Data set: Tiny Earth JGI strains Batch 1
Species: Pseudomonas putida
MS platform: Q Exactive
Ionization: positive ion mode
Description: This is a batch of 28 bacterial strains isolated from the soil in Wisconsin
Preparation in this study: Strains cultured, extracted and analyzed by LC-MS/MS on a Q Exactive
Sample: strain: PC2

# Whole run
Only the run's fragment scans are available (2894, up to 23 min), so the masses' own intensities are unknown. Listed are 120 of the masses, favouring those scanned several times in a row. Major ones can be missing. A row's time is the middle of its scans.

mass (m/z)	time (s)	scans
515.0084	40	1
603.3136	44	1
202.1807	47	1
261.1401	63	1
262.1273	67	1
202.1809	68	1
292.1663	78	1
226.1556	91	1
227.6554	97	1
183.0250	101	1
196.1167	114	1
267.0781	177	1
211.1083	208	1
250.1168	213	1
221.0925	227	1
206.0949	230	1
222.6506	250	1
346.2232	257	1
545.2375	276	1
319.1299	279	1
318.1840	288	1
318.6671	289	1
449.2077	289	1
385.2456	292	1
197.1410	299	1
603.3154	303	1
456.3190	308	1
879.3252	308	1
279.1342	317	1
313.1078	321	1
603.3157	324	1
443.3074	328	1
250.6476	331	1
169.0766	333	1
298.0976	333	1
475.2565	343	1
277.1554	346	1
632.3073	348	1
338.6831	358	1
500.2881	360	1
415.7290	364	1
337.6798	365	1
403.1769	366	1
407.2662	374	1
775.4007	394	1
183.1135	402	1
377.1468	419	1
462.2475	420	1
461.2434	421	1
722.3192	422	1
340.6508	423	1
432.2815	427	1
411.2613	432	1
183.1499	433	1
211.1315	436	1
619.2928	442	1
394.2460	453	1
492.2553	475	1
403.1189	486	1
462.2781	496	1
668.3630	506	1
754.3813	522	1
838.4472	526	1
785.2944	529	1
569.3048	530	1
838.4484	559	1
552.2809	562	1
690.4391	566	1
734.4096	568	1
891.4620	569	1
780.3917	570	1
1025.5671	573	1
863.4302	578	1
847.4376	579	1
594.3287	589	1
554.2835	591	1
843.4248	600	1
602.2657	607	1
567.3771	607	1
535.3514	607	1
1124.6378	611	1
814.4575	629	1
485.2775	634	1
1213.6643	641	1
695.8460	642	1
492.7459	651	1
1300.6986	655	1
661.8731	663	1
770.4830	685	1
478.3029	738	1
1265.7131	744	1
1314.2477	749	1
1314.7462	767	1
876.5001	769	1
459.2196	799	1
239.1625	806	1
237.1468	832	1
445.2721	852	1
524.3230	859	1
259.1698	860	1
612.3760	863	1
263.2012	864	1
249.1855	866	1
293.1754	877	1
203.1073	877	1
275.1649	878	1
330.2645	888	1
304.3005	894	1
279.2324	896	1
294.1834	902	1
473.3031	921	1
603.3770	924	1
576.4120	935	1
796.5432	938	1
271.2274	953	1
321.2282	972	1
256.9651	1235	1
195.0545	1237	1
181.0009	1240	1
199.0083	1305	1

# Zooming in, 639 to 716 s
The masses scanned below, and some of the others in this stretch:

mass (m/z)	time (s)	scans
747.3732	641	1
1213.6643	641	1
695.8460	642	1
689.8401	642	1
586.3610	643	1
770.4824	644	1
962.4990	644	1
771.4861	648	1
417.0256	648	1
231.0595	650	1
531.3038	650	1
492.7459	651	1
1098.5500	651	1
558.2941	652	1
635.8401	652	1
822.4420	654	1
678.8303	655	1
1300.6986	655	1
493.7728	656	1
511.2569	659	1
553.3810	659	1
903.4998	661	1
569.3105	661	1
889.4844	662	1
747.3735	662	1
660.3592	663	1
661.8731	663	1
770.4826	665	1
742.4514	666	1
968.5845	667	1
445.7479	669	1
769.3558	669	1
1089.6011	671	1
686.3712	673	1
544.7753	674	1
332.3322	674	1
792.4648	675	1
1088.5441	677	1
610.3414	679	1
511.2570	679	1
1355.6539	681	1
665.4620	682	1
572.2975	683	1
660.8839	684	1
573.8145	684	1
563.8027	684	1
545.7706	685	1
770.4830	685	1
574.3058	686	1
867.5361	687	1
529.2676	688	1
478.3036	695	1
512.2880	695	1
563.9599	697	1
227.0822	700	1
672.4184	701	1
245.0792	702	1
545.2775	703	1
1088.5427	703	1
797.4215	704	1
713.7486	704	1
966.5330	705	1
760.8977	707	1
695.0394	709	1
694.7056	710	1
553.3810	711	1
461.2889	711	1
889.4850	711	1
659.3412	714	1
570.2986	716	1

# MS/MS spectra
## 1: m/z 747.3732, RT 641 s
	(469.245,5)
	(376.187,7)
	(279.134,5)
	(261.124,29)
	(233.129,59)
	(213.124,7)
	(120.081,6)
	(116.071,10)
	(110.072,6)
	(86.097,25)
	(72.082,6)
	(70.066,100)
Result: Ion C39H51N6O9+, likely [M+H]+ of C39H50N6O9; structure open. Likely class: Polypeptides.
Assigned peaks: 70.066 = C4H8N+; 72.082 = C4H10N+; 86.097 = C5H12N+; 110.072 = C5H8N3+; 116.071 = C5H10NO2+; 120.081 = C8H10N+; 213.124 = C10H17N2O3+; 233.129 = C13H17N2O2+; 261.124 = C14H17N2O3+; 279.134 = C14H19N2O4+; 376.187 = C19H26N3O5+
Possible structures for C39H50N6O9 [M+H]+ (probability): CC(C)CC(NC(=O)C(Cc1ccccc1)NC(=O)C1CCC(=O)N1)C(=O)N1CCCC1C(=O)NC(Cc1ccc(O)cc1)C(=O)N1CCCC1C(=O)O (in silico) 0.10; not listed 0.90

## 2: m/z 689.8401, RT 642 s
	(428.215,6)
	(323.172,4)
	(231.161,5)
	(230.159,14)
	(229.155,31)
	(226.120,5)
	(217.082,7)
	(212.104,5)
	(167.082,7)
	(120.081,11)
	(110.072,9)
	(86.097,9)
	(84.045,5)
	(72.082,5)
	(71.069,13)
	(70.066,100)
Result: Low-mass fragments fit 167.082 C8H11N2O2+, 120.081 C8H10N+, 110.072 C5H8N3+, 86.097 C5H12N+, 72.082 C4H10N+.

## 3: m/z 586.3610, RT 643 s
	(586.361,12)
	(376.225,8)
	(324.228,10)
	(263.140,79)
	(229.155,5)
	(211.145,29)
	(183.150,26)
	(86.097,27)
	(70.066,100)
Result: Ion C31H48N5O6+, likely [M+H]+ of C31H47N5O6; structure open.
Assigned peaks: 70.066 = C4H8N+; 86.097 = C5H12N+; 183.150 = C10H19N2O+; 211.145 = C11H19N2O2+; 229.155 = C11H21N2O3+; 263.140 = C14H19N2O3+; 324.228 = C17H30N3O3+; 376.225 = C20H30N3O4+; 586.361 = precursor
Possible structures for C31H47N5O6 [M+H]+ (probability): CC(C)CC(N)C(=O)N1CCCC1C(=O)NC(CC(C)C)C(=O)N1CCCC1C(=O)NC(Cc1ccccc1)C(=O)O 0.27; CCC(C)C(NC(=O)C1CCCN1C(=O)C(N)CC(C)C)C(=O)N1CCCC1C(=O)NC(Cc1ccccc1)C(=O)O (in silico) 0.06; CCC(C)C(N)C(=O)N1CCCC1C(=O)NC(CC(C)C)C(=O)N1CCCC1C(=O)NC(Cc1ccccc1)C(=O)O (in silico) 0.03; not listed 0.64

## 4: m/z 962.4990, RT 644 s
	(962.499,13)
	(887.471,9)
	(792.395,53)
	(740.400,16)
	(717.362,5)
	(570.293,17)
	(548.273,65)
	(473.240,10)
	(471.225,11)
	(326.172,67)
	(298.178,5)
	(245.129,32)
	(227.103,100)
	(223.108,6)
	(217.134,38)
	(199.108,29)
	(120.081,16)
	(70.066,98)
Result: Ion C48H68N9O12+, likely [M+H]+ of C48H67N9O12; structure open. Likely class: Carboxylic acids and derivatives.
Assigned peaks: 70.066 = C4H8N+; 120.081 = C8H10N+; 199.108 = C9H15N2O3+; 217.134 = C13H17N2O+; 223.108 = C11H15N2O3+; 227.103 = C10H15N2O4+; 245.129 = C14H17N2O2+; 326.172 = C15H24N3O5+; 740.400 = C37H54N7O9+; 792.395 = C40H54N7O10+; 887.471 = C46H63N8O10+ loss of C2H5NO2; 962.499 = precursor

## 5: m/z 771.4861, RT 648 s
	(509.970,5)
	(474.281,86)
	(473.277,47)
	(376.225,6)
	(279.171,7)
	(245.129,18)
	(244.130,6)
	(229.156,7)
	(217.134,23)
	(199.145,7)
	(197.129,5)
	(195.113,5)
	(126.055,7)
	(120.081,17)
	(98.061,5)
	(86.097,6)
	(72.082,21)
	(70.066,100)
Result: Ion formula probably C40H64N7O8+. The selected precursor is its M+1 isotope peak.

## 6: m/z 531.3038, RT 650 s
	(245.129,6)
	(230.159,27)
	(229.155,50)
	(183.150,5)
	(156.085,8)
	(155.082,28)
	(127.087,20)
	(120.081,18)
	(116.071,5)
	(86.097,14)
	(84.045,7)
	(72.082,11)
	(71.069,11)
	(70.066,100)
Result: Ion formula probably C27H40N5O6+. The selected precursor is its M+1 isotope peak.

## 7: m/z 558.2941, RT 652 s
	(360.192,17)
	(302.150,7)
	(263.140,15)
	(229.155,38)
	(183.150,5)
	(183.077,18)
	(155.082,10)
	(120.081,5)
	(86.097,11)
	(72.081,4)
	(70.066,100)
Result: Ion C28H40N5O7+, likely [M+H]+ of C28H39N5O7; structure open.
Assigned peaks: 70.066 = C4H8N+; 72.081 = C4H10N+; 86.097 = C5H12N+; 120.081 = C8H10N+; 155.082 = C7H11N2O2+; 183.077 = C8H11N2O3+; 183.150 = C10H19N2O+; 229.155 = C11H21N2O3+; 263.140 = C14H19N2O3+; 302.150 = C16H20N3O3+; 360.192 = C19H26N3O4+

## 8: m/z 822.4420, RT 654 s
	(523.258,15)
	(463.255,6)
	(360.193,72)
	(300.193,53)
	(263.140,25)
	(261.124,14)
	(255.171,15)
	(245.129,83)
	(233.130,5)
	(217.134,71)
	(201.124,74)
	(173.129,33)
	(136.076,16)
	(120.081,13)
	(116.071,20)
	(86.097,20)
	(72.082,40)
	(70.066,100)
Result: Ion C42H60N7O10+, likely [M+H]+ of C42H59N7O10; structure open.
Assigned peaks: 70.066 = C4H8N+; 72.082 = C4H10N+; 86.097 = C5H12N+; 116.071 = C5H10NO2+; 120.081 = C8H10N+; 136.076 = C8H10NO+; 173.129 = C8H17N2O2+; 201.124 = C9H17N2O3+; 217.134 = C13H17N2O+; 233.130 = C13H17N2O2+; 245.129 = C14H17N2O2+; 255.171 = C13H23N2O3+; 261.124 = C14H17N2O3+; 263.140 = C14H19N2O3+; 300.193 = C14H26N3O4+; 360.193 = C19H26N3O4+; 523.258 = C28H35N4O6+
Possible structures for C42H59N7O10 [M+H]+ (probability): CC(C)CC(NC(=O)C(N)CO)C(=O)NC(C(=O)NC(Cc1ccc(O)cc1)C(=O)N1CCCC1C(=O)NC(Cc1ccccc1)C(=O)N1CCCC1C(=O)O)C(C)C (in silico) 0.07; CCC(C)C(NC(=O)C(N)CO)C(=O)NC(C(=O)NC(Cc1ccc(O)cc1)C(=O)N1CCCC1C(=O)NC(Cc1ccccc1)C(=O)N1CCCC1C(=O)O)C(C)C (in silico) 0.03; not listed 0.90

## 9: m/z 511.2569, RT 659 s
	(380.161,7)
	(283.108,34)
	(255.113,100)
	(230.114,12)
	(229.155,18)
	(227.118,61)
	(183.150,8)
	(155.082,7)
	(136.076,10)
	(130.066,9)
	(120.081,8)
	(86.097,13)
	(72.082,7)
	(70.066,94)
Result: Ion C27H35N4O6+, likely [M+H]+ of C27H34N4O6; structure open.
Assigned peaks: 70.066 = C4H8N+; 72.082 = C4H10N+; 86.097 = C5H12N+; 120.081 = C8H10N+; 130.066 = C9H8N+; 136.076 = C8H10NO+; 155.082 = C7H11N2O2+; 183.150 = C10H19N2O+; 227.118 = C14H15N2O+; 229.155 = C11H21N2O3+; 230.114 = C9H16N3O4+; 255.113 = C15H15N2O2+; 283.108 = C16H15N2O3+; 380.161 = C21H22N3O4+

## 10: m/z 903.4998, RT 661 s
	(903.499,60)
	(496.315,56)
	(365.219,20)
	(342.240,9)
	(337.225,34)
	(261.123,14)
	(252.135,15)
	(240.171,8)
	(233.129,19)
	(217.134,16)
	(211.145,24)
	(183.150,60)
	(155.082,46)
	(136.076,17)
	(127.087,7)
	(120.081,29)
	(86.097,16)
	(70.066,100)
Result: Ion C47H67N8O10+, likely [M+H]+ of C47H66N8O10; structure open. Likely class: Carboxylic acids and derivatives.
Assigned peaks: 70.066 = C4H8N+; 86.097 = C5H12N+; 120.081 = C8H10N+; 127.087 = C6H11N2O+; 136.076 = C8H10NO+; 155.082 = C7H11N2O2+; 183.150 = C10H19N2O+; 211.145 = C11H19N2O2+; 217.134 = C13H17N2O+; 233.129 = C13H17N2O2+; 240.171 = C12H22N3O2+; 252.135 = C12H18N3O3+; 337.225 = C17H29N4O3+; 342.240 = C17H32N3O4+; 903.499 = precursor
Possible structures for C47H66N8O10 [M+H]+ (probability): CCC(C)C(NC(=O)C1CCCN1C(=O)CNC(=O)C1CCCN1C(=O)C(Cc1ccccc1)NC(=O)C1CCCN1C(=O)C(N)Cc1ccc(O)cc1)C(=O)NC(CC(C)C)C(=O)O (in silico) 0.09; CC(C)CC(NC(=O)C(CC(C)C)NC(=O)C1CCCN1C(=O)CNC(=O)C1CCCN1C(=O)C(Cc1ccccc1)NC(=O)C1CCCN1C(=O)C(N)Cc1ccc(O)cc1)C(=O)O (in silico) 0.04; not listed 0.87

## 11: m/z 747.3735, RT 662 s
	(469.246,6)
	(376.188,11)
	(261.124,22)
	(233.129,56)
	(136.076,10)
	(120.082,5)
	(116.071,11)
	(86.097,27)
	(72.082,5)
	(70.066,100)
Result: Ion C39H51N6O9+, likely [M+H]+ of C39H50N6O9; structure open. Likely class: Polypeptides.
Assigned peaks: 70.066 = C4H8N+; 72.082 = C4H10N+; 86.097 = C5H12N+; 116.071 = C5H10NO2+; 120.082 = C8H10N+; 136.076 = C8H10NO+; 233.129 = C13H17N2O2+; 261.124 = C14H17N2O3+; 376.188 = C19H26N3O5+
Possible structures for C39H50N6O9 [M+H]+ (probability): CC(C)CC(NC(=O)C(Cc1ccccc1)NC(=O)C1CCC(=O)N1)C(=O)N1CCCC1C(=O)NC(Cc1ccc(O)cc1)C(=O)N1CCCC1C(=O)O (in silico) 0.10; not listed 0.90

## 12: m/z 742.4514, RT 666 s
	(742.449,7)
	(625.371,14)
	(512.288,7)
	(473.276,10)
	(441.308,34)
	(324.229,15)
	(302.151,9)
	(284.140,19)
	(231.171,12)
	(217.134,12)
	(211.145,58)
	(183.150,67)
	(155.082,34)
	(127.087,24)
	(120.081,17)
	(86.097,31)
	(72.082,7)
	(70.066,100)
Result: Ion C38H60N7O8+, likely [M+H]+ of C38H59N7O8; structure open. Likely class: Polypeptides.
Assigned peaks: 70.066 = C4H8N+; 72.082 = C4H10N+; 86.097 = C5H12N+; 120.081 = C8H10N+; 127.087 = C6H11N2O+; 155.082 = C7H11N2O2+; 183.150 = C10H19N2O+; 211.145 = C11H19N2O2+; 217.134 = C13H17N2O+; 231.171 = C11H23N2O3+; 284.140 = C16H18N3O2+; 302.151 = C16H20N3O3+; 324.229 = C17H30N3O3+; 441.308 = C22H41N4O5+; 512.288 = C27H38N5O5+; 625.371 = C33H49N6O6+; 742.449 = precursor
Possible structures for C38H59N7O8 [M+H]+ (probability): CCC(C)C(NC(=O)C(NC(=O)C1CCCN1C(=O)C(Cc1ccccc1)NC(=O)C1CCCN1C(=O)CN)C(C)CC)C(=O)NC(C(=O)O)C(C)C 0.48; CCC(C)C(NC(=O)C1CCCN1C(=O)C(Cc1ccccc1)NC(=O)C1CCCN1C(=O)CN)C(=O)NC(CC(C)C)C(=O)NC(C(=O)O)C(C)C 0.12; not listed 0.40

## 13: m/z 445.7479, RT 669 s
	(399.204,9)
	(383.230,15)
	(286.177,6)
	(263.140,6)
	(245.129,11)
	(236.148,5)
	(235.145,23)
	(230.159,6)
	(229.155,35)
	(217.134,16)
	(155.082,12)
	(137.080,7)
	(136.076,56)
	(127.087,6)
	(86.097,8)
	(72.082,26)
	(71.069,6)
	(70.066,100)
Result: Low-mass fragments fit 155.082 C7H11N2O2+, 136.076 C8H10NO+, 127.087 C6H11N2O+, 86.097 C5H12N+. Often a marker: 136.076 (tyrosine immonium); isomers are possible.

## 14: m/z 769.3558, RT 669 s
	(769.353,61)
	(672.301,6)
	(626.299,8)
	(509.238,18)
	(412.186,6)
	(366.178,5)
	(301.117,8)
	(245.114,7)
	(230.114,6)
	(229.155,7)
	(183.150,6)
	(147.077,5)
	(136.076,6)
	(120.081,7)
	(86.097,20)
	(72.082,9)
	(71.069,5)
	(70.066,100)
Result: Ion C39H50N6NaO9+, likely [M+Na]+ of C39H50N6O9; structure open. Likely class: Polypeptides.
Assigned peaks: 70.066 = C4H8N+; 72.082 = C4H10N+; 86.097 = C5H12N+; 120.081 = C8H10N+; 136.076 = C8H10NO+; 147.077 = C5H11N2O3+; 183.150 = C10H19N2O+; 229.155 = C11H21N2O3+; 230.114 = C9H16N3O4+; 301.117 = C14H18N2NaO4+; 412.186 = C20H27N3NaO5+; 672.301 = C34H43N5NaO8+ loss of C5H7NO; 769.353 = precursor

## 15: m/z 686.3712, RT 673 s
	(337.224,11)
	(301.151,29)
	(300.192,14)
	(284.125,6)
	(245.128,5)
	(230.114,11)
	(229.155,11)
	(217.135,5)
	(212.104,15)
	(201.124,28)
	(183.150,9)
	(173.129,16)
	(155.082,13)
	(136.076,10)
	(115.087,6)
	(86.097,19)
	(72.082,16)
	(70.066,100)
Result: Low-mass fragments fit 173.129 C8H17N2O2+, 155.082 C7H11N2O2+, 136.076 C8H10NO+, 115.087 C5H11N2O+, 86.097 C5H12N+. Often a marker: 86.097 (leucine or isoleucine immonium); isomers are possible.

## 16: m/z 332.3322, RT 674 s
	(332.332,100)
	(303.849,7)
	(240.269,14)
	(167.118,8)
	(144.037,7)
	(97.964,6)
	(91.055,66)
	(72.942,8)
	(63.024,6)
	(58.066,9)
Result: [M]+ of C23H42N: Benzyl-dimethyl-tetradecylammonium, CCCCCCCCCCCCCC[N+](C)(C)Cc1ccccc1, or an isomer much like it. Likely class: Benzene and substituted derivatives.
Assigned peaks: 58.066 = C3H8N+; 63.024 = C5H3+; 91.055 = C7H7+; 240.269 = C16H34N+ loss of C7H8; 332.332 = precursor

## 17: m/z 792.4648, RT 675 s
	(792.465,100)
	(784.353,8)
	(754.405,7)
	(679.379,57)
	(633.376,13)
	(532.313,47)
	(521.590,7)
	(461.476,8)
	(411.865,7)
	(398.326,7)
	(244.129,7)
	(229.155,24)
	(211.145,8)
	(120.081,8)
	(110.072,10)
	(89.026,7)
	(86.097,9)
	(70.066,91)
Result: Ion C40H63N7NaO8+, likely [M+Na]+ of C40H63N7O8; structure open. Likely class: Polypeptides. This ion alone may not settle the call.
Assigned peaks: 70.066 = C4H8N+; 86.097 = C5H12N+; 110.072 = C5H8N3+; 120.081 = C8H10N+; 211.145 = C11H19N2O2+; 229.155 = C11H21N2O3+; 633.376 = C33H50N6NaO5+; 679.379 = C34H52N6NaO7+; 792.465 = precursor

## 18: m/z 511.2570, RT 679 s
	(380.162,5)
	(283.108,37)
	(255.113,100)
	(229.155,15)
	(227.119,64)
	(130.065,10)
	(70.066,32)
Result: Ion C27H35N4O6+, likely [M+H]+ of C27H34N4O6; structure open.
Assigned peaks: 70.066 = C4H8N+; 130.065 = C9H8N+; 227.119 = C14H15N2O+; 229.155 = C11H21N2O3+; 255.113 = C15H15N2O2+; 283.108 = C16H15N2O3+; 380.162 = C21H22N3O4+

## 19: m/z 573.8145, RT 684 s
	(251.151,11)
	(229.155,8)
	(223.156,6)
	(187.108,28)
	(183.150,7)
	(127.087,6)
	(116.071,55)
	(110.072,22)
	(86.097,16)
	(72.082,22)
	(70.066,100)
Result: Low-mass fragments fit 127.087 C6H11N2O+, 116.071 C5H10NO2+, 110.072 C5H8N3+, 86.097 C5H12N+. Often a marker: 110.072 (histidine immonium), 86.097 (leucine or isoleucine immonium); isomers are possible.

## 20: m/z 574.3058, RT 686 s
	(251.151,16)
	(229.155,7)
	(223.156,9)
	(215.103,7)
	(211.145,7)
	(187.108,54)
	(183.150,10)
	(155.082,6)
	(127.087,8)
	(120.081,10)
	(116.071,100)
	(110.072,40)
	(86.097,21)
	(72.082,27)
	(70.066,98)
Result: Low-mass fragments fit 155.082 C7H11N2O2+, 127.087 C6H11N2O+, 120.081 C8H10N+, 116.071 C5H10NO2+, 110.072 C5H8N3+, 86.097 C5H12N+. Often a marker: 110.072 (histidine immonium), 86.097 (leucine or isoleucine immonium); isomers are possible.

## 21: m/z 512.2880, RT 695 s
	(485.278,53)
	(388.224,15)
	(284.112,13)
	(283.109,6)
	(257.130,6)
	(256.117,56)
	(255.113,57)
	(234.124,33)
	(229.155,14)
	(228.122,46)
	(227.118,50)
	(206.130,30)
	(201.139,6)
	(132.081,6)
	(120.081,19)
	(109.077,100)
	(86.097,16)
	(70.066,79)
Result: Composition C27H38N5O5+; not identified further. This ion alone may not settle the call.
Assigned peaks: 70.066 = C4H8N+; 86.097 = C5H12N+; 109.077 = C6H9N2+; 120.081 = C8H10N+; 132.081 = C9H10N+; 201.139 = C13H17N2+; 206.130 = C11H16N3O+; 227.118 = C14H15N2O+; 228.122 = C9H16N4O3+•; 229.155 = C11H21N2O3+; 234.124 = C12H16N3O2+; 255.113 = C15H15N2O2+; 256.117 = C10H16N4O4+•; 257.130 = C15H17N2O2+; 283.109 = C16H15N2O3+; 284.112 = C11H16N4O5+•; 388.224 = C21H30N3O4+; 485.278 = C26H37N4O5+ loss of HCN

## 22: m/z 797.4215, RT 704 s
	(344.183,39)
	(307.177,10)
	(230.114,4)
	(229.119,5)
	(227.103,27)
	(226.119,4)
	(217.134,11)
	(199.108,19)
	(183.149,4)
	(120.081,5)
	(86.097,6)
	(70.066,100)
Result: Low-mass fragments fit 120.081 C8H10N+, 86.097 C5H12N+.

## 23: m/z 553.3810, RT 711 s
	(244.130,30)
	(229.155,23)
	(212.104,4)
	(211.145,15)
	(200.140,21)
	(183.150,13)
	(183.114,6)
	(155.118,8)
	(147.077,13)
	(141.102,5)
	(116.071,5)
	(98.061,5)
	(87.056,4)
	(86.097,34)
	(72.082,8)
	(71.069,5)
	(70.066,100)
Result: Ion formula probably C28H50N5O6+. The selected precursor is its M+1 isotope peak.

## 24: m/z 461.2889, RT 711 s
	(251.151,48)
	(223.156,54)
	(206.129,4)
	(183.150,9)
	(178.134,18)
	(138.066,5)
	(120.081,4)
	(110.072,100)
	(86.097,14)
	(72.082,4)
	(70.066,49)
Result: Low-mass fragments fit 110.072 C5H8N3+, 86.097 C5H12N+. Often a marker: 110.072 (histidine immonium); isomers are possible.

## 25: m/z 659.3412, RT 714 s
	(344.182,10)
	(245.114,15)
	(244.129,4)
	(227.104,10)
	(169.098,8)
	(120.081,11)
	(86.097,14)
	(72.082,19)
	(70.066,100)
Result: Ion formula probably C32H47N6O9+.
Assigned peaks: 70.066 = C4H8N+; 72.082 = C4H10N+; 86.097 = C5H12N+; 120.081 = C8H10N+; 169.098 = C8H13N2O2+; 227.104 = C10H15N2O4+; 244.129 = C10H18N3O4+; 245.114 = C10H17N2O5+; 344.182 = C15H26N3O6+

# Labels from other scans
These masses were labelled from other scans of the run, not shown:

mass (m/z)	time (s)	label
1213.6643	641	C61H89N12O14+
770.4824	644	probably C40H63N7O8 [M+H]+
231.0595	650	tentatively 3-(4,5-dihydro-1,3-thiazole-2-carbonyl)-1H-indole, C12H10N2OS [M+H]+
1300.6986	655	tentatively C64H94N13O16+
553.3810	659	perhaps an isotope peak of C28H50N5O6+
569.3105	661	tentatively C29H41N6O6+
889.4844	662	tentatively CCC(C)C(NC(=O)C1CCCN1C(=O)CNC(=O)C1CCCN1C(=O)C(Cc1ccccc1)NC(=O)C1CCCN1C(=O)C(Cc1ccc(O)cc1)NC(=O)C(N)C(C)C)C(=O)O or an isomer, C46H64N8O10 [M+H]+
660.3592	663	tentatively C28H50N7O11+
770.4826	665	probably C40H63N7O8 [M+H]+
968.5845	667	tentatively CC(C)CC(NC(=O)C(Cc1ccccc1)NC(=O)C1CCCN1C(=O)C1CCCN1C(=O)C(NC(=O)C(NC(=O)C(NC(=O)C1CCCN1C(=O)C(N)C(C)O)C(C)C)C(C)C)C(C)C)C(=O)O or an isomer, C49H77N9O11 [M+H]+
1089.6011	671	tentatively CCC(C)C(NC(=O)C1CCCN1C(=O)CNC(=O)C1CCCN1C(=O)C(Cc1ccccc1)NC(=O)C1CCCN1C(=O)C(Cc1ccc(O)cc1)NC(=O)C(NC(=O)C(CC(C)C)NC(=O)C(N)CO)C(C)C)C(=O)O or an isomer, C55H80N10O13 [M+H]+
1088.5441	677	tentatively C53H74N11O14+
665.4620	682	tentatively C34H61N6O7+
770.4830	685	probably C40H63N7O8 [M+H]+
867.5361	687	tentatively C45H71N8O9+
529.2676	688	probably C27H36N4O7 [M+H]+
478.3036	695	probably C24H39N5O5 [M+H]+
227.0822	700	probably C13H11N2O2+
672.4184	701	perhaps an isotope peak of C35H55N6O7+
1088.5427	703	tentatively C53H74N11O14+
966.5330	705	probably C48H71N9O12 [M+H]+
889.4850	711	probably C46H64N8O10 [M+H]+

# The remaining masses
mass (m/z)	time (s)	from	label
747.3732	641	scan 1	probably C39H50N6O9 [M+H]+
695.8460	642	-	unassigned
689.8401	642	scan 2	unassigned
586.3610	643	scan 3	probably C31H47N5O6 [M+H]+
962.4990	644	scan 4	probably C48H67N9O12 [M+H]+
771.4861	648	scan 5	perhaps an isotope peak of C40H64N7O8+
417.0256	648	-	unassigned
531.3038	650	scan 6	perhaps an isotope peak of C27H40N5O6+
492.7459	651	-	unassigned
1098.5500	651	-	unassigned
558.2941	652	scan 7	probably C28H39N5O7 [M+H]+
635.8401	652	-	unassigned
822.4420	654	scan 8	probably C42H59N7O10 [M+H]+
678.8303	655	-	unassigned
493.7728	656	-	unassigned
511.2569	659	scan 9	probably C27H34N4O6 [M+H]+
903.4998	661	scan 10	probably C47H66N8O10 [M+H]+
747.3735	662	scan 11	probably C39H50N6O9 [M+H]+
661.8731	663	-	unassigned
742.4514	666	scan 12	probably C38H59N7O8 [M+H]+
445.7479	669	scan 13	unassigned
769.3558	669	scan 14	probably C39H50N6O9 [M+Na]+
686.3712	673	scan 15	unassigned
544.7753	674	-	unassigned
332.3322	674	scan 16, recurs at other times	Benzyl-dimethyl-tetradecylammonium or an isomer, C23H42N [M]+, usually a lab contaminant (perhaps background, or a peak's tail)
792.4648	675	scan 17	probably C40H63N7O8 [M+Na]+
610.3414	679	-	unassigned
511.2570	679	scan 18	probably C27H34N4O6 [M+H]+
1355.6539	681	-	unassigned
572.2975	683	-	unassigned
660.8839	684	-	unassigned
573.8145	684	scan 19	unassigned
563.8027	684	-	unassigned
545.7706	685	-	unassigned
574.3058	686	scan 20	unassigned
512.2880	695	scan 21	probably C27H38N5O5+
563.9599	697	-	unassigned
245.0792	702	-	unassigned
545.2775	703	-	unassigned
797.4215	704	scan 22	unassigned
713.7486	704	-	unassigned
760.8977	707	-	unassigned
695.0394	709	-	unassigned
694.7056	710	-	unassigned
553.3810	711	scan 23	perhaps an isotope peak of C28H50N5O6+
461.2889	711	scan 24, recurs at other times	unassigned (perhaps background, or a peak's tail)
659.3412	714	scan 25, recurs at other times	tentatively C32H47N6O9+ (perhaps background, or a peak's tail)
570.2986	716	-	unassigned